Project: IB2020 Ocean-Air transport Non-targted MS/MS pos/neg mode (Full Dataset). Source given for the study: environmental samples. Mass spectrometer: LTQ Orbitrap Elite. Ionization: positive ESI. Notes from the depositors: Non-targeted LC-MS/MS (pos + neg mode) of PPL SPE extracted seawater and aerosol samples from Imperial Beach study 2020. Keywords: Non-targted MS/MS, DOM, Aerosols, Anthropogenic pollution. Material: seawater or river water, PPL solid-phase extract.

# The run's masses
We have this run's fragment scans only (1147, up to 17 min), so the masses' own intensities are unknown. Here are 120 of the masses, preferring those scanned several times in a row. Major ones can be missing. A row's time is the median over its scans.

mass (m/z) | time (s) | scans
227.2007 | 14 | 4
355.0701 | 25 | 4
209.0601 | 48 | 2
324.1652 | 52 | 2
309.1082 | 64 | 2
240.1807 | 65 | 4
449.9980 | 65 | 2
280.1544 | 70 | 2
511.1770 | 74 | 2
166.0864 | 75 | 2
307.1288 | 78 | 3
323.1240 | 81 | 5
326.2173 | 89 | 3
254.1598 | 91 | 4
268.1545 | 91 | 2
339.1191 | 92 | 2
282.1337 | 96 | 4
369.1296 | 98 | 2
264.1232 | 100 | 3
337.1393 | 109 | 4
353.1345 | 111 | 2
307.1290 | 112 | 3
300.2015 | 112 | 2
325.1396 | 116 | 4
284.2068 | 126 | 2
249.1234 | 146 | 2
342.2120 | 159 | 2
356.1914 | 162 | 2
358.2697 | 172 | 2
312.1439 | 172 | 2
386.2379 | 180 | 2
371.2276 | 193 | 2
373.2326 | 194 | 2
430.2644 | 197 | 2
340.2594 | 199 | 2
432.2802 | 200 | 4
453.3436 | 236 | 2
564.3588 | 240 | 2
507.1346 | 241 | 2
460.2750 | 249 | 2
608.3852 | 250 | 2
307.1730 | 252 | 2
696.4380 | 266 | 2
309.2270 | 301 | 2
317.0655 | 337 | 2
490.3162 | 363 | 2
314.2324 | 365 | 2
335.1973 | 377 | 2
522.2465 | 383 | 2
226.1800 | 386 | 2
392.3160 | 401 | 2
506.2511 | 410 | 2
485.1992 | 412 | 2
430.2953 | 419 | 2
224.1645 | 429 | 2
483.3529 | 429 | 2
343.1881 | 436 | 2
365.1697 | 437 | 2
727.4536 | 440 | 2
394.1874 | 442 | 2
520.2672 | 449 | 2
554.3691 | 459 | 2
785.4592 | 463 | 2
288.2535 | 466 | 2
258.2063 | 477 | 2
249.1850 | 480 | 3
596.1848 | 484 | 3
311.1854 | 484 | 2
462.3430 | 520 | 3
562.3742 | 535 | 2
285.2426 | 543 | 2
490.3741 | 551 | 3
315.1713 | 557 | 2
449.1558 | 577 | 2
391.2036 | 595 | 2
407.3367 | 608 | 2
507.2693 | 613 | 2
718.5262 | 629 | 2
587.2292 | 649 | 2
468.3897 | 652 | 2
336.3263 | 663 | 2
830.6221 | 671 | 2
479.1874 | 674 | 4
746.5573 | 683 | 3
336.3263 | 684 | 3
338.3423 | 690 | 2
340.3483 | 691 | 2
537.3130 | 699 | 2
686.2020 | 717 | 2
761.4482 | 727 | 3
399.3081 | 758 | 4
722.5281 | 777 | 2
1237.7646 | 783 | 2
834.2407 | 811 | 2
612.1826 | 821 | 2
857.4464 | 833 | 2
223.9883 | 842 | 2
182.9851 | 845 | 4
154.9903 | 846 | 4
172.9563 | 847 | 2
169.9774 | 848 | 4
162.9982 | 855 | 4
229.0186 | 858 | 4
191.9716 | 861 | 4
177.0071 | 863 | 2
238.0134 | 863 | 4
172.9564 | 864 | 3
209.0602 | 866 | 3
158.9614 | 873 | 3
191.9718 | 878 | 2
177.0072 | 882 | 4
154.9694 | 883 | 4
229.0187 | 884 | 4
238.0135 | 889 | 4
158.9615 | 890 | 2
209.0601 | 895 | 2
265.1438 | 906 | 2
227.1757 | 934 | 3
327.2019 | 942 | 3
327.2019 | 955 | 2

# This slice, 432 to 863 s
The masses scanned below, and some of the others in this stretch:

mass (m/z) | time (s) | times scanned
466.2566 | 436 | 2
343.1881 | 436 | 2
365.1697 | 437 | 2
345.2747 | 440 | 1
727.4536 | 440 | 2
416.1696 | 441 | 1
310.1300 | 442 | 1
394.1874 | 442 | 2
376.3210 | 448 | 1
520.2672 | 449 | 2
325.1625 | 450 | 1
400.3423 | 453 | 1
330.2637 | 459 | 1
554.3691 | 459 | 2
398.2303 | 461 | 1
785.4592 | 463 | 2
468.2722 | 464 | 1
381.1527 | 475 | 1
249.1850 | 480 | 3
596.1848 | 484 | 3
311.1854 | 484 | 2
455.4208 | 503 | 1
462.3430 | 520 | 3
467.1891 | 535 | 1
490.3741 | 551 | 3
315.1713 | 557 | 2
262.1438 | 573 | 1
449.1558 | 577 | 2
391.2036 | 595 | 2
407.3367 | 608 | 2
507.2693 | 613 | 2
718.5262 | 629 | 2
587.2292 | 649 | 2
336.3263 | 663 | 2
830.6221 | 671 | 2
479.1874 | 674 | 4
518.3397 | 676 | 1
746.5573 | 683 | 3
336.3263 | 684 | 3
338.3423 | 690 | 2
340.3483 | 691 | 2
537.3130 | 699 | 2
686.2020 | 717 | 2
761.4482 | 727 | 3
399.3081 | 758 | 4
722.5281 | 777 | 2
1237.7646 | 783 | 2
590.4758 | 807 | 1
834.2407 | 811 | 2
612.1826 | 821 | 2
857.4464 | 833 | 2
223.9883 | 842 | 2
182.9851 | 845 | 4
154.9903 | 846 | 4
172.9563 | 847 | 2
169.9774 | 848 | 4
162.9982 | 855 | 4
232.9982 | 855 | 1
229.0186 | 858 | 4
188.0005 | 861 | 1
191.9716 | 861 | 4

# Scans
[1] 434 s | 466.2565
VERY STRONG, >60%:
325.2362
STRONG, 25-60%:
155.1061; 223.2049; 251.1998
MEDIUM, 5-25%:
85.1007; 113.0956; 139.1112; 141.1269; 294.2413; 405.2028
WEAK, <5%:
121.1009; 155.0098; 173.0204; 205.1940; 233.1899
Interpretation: Ion formula C21H41NO8P+; adduct and structure open. Estimated probability 0.99. Likely class: Glycerophospholipids.
Peak formulas, by exact mass:
  85.1007 C6H13+
  113.0956 C7H13O+
  121.1009 C9H13+
  139.1112 C9H15O+
  141.1269 C9H17O+
  155.0098 C3H8O5P+
  155.1061 C9H15O2+
  173.0204 C3H10O6P+
  205.1940 C15H25+
  223.2049 C15H27O+
  233.1899 C16H25O+
  251.1998 C16H27O2+
  294.2413 C18H32NO2+
  325.2362 C19H33O4+
  405.2028 C19H34O7P+ (C2H7NO lost)

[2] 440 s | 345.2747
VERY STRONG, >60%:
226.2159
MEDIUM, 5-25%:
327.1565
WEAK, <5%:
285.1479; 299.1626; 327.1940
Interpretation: Likely formula C18H36N2O4 ([M+H]+, ion C18H37N2O4+). A better scan would help confirm this. Estimated probability 0.74.
Peak formulas, by exact mass:
  226.2159 C14H28NO+
Possible structures for C18H36N2O4 [M+H]+ (probability):
  30% CCCCCCCCCCCC(=O)NCCN(CCO)CC(=O)O
  70% something else

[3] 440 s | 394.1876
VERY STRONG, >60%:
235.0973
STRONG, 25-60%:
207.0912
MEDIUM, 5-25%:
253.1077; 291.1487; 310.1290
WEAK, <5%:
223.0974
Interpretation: Likely formula C21H23N5O3 ([M+H]+, ion C21H24N5O3+). Estimated probability 0.96. Likely class: Carboxylic acids and derivatives.
Peak formulas, by exact mass:
  207.0912 C14H11N2+
  235.0973 C14H11N4+
  253.1077 C14H13N4O+
  291.1487 C19H19N2O+
  310.1290 C16H16N5O2+ (C5H8O lost)
Possible structures for C21H23N5O3 [M+H]+ (probability):
  49% CCCCC(=O)N(CC(=O)O)Cc1ccc(-c2ccccc2-c2nn[nH]n2)cc1
  4% CCCCC(=O)OCC(=O)NCc1ccc(-c2ccccc2-c2nn[nH]n2)cc1
  47% something else

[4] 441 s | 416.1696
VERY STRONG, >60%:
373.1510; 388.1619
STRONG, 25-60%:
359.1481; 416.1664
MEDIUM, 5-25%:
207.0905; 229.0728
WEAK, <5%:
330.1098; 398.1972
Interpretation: Elutes with scan 3, and the two masses fit one molecule, C21H23N5O3, as [M+H]+ there and [M+Na]+ here. That would make the ion C21H23N5NaO3+.

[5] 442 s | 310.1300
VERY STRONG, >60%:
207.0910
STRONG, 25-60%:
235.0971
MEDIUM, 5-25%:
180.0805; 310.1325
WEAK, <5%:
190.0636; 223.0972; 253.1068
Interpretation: Likely formula C16H15N5O2 ([M+H]+, ion C16H16N5O2+). Estimated probability 0.79.
Peak formulas, by exact mass:
  180.0805 C13H10N+
  207.0910 C14H11N2+
  235.0971 C14H11N4+ (C2H5NO2 lost)
Possible structures for C16H15N5O2 [M+H]+ (probability):
  20% O=C(CO)NCc1ccc(-c2ccccc2-c2nn[nH]n2)cc1
  80% something else

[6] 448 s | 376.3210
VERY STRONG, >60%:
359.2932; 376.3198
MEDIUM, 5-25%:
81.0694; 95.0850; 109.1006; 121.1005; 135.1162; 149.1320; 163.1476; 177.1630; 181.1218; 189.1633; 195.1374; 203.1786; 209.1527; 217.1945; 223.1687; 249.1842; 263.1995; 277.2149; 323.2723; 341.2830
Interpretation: Ion formula C24H42NO2+; adduct and structure open. Estimated probability 1.00. Likely class: Steroids and steroid derivatives.
Peak formulas, by exact mass:
  81.0694 C6H9+
  95.0850 C7H11+
  109.1006 C8H13+
  121.1005 C9H13+
  135.1162 C10H15+
  149.1320 C11H17+
  163.1476 C12H19+
  177.1630 C13H21+
  181.1218 C11H17O2+
  189.1633 C14H21+
  195.1374 C12H19O2+
  203.1786 C15H23+
  209.1527 C13H21O2+
  217.1945 C16H25+
  223.1687 C14H23O2+
  249.1842 C16H25O2+
  263.1995 C17H27O2+
  277.2149 C18H29O2+ (C6H13N lost)
  323.2723 C24H35+ (2 H2O + NH3 lost)
  341.2830 C24H37O+ (H2O + NH3 lost)
  359.2932 C24H39O2+ (NH3 lost)
  376.3198 C24H42NO2+ (precursor)

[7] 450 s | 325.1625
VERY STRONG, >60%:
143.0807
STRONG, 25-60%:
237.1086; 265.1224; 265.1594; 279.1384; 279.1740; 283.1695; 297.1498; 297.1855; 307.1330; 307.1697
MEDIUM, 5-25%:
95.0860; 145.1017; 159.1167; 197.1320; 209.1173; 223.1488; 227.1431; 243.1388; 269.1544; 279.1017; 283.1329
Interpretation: Ion formula C15H26NaO6+; adduct and structure open. A better scan would help confirm this.

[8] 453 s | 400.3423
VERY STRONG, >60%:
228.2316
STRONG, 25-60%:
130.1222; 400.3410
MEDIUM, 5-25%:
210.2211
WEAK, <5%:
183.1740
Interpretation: Ion formula C23H46NO4+; adduct and structure open. Estimated probability 1.00.
Peak formulas, by exact mass:
  130.1222 C7H16NO+
  210.2211 C14H28N+
  228.2316 C14H30NO+
  400.3410 C23H46NO4+ (precursor)

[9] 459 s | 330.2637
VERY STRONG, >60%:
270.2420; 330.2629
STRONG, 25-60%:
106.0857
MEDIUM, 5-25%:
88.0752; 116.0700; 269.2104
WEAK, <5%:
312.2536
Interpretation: Likely formula C18H35NO4 ([M+H]+, ion C18H36NO4+). Estimated probability 0.90.
Peak formulas, by exact mass:
  88.0752 C4H10NO+
  106.0857 C4H12NO2+
  116.0700 C5H10NO2+
  269.2104 C16H29O3+ (C2H7NO lost)
  270.2420 C16H32NO2+ (C2H4O2 lost)
  330.2629 C18H36NO4+ (precursor)

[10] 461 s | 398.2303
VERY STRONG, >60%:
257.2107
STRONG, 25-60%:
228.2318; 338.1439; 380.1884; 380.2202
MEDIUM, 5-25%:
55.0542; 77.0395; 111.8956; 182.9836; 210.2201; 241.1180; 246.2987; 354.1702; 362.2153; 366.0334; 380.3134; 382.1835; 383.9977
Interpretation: Lipid: LPE 12:0 (C17H36NO7P, [M+H]+).
Peak formulas, by exact mass:
  55.0542 C4H7+
  210.2201 C14H28N+
  228.2318 C14H30NO+
  257.2107 C15H29O3+

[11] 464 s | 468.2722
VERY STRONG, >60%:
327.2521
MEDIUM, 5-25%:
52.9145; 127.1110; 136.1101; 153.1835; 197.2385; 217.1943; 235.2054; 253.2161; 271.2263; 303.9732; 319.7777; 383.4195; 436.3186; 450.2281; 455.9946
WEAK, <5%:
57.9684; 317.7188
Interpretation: Ion formula C21H43NO8P+; adduct and structure open. Estimated probability 0.99. Likely class: Glycerophospholipids.
Peak formulas, by exact mass:
  127.1110 C8H15O+
  217.1943 C16H25+
  235.2054 C16H27O+
  253.2161 C16H29O2+
  271.2263 C16H31O3+
  327.2521 C19H35O4+

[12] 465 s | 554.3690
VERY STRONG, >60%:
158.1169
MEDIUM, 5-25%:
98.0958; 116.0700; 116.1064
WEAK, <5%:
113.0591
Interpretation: Ion formula C30H52NO8+; adduct and structure open. Estimated probability 0.98. Likely class: Organooxygen compounds.
Peak formulas, by exact mass:
  98.0958 C6H12N+
  113.0591 C6H9O2+
  116.0700 C5H10NO2+
  116.1064 C6H14NO+
  158.1169 C8H16NO2+

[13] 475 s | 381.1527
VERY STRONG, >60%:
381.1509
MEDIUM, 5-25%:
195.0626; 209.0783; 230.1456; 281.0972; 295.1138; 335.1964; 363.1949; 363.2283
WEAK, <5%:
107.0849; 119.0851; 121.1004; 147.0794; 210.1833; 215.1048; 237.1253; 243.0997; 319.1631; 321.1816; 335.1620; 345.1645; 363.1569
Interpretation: Low-mass fragments fit 121.1004 C9H13+, 119.0851 C9H11+, 107.0849 C8H11+.

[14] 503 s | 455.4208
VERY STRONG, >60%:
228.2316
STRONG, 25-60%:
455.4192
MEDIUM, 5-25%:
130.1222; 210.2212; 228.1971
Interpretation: Tentative composition C27H55N2O3+. Estimated probability 0.61.
Peak formulas, by exact mass:
  130.1222 C7H16NO+
  210.2212 C14H28N+
  228.2316 C14H30NO+
  455.4192 C27H55N2O3+ (precursor)

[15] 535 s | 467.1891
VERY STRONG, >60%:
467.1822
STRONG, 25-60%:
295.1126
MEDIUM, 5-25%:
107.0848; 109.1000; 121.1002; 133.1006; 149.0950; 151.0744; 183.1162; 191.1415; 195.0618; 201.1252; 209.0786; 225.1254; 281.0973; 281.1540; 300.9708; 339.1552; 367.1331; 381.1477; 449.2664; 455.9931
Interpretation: Low-mass fragments fit 133.1006 C10H13+, 121.1002 C9H13+, 107.0848 C8H11+.

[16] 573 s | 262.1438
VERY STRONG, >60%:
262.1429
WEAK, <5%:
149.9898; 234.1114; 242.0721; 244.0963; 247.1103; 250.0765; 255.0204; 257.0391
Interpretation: Tentative composition C15H20NO3+. Another ion of the same compound would help confirm this.

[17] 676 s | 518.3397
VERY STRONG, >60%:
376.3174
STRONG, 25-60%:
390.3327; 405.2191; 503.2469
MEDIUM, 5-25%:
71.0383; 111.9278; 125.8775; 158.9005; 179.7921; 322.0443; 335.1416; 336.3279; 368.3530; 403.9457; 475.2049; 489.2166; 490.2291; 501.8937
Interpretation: Candidate ion formulas, none certain: C25H54NNaO4PS+, score 0.08.

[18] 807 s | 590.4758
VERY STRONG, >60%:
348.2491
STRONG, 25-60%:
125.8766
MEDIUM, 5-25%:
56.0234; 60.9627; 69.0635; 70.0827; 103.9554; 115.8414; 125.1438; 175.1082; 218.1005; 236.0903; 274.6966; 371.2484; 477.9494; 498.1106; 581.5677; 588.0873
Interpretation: Ion formula C34H65NNaO5+; adduct and structure open. A better scan would help confirm this.

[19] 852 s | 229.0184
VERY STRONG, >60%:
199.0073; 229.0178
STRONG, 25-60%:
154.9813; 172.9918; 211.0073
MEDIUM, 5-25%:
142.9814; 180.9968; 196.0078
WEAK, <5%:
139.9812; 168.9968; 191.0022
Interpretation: Mass differences fit H2O to 211.0073, CH2O to 199.0073. Candidate ion formulas, none certain: C11H11Cl2O+, score 0.34.

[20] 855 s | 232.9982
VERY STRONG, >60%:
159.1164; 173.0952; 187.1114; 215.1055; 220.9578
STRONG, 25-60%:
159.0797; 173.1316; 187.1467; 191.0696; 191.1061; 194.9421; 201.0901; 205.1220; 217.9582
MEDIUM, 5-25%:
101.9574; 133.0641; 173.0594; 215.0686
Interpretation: Unknown.

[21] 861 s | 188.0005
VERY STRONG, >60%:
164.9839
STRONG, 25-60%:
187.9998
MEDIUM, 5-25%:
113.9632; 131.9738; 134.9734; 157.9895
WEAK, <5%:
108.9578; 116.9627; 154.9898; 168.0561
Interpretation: Reads as inorganic or metal-containing ion. Estimated probability 0.80.

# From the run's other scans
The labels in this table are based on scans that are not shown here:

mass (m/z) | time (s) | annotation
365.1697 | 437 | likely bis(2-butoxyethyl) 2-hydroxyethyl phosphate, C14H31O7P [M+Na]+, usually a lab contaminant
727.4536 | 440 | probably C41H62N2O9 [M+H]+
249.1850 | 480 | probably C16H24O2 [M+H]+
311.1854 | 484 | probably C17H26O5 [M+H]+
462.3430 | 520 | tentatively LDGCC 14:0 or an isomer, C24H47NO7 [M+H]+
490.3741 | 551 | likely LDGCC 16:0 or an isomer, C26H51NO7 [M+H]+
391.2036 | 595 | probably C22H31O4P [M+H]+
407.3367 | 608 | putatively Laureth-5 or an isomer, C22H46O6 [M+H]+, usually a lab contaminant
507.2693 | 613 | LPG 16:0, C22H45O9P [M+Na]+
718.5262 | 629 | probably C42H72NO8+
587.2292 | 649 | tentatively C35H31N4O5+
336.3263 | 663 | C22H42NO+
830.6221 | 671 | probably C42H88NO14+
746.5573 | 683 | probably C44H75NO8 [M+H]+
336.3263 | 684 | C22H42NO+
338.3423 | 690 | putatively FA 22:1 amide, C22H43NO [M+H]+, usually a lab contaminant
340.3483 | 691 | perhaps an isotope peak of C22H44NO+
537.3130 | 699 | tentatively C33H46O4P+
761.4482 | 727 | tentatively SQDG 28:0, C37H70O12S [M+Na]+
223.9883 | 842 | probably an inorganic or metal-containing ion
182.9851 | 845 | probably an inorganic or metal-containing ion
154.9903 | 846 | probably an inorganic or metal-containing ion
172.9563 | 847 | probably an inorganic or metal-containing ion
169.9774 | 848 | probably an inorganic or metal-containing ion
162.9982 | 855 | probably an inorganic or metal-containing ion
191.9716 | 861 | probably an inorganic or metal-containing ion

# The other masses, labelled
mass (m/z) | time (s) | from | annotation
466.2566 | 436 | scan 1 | C21H41NO8P+
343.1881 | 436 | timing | probably [M+H]+ of the molecule that gives 365.1697 (likely bis(2-butoxyethyl) 2-hydroxyethyl phosphate), usually a lab contaminant
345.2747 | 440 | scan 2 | probably C18H36N2O4 [M+H]+
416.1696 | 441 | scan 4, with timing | probably [M+Na]+ of the molecule that gives 394.1874 (C21H23N5O3)
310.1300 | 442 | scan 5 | probably C16H15N5O2 [M+H]+
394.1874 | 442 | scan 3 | probably C21H23N5O3 [M+H]+
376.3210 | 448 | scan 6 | C24H42NO2+
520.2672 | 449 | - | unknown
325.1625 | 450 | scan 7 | probably C15H26NaO6+
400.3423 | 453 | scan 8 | C23H46NO4+
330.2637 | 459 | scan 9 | probably C18H35NO4 [M+H]+
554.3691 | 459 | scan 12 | C30H52NO8+
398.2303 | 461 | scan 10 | LPE 12:0, C17H36NO7P [M+H]+
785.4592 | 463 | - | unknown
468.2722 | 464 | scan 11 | C21H43NO8P+
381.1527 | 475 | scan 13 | unknown
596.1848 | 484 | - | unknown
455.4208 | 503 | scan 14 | tentatively C27H55N2O3+
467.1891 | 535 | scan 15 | unknown
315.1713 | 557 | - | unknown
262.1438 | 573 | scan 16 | tentatively C15H20NO3+
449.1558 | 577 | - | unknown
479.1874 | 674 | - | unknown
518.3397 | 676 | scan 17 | unknown
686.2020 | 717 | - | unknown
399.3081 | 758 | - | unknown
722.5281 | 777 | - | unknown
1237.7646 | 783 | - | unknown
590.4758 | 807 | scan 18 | probably C34H65NNaO5+
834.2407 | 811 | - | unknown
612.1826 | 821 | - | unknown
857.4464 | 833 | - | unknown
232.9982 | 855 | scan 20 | unknown
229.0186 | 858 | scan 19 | unknown
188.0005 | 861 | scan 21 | probably an inorganic or metal-containing ion

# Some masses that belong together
- At 437 s, 2 masses probably come from one molecule, likely bis(2-butoxyethyl) 2-hydroxyethyl phosphate (C14H31O7P), usually a lab contaminant: 365.1697 [M+Na]+ and 343.1881 [M+H]+.
- At 442 s, 2 masses probably come from one molecule, C21H23N5O3: 394.1874 [M+H]+ and 416.1696 [M+Na]+.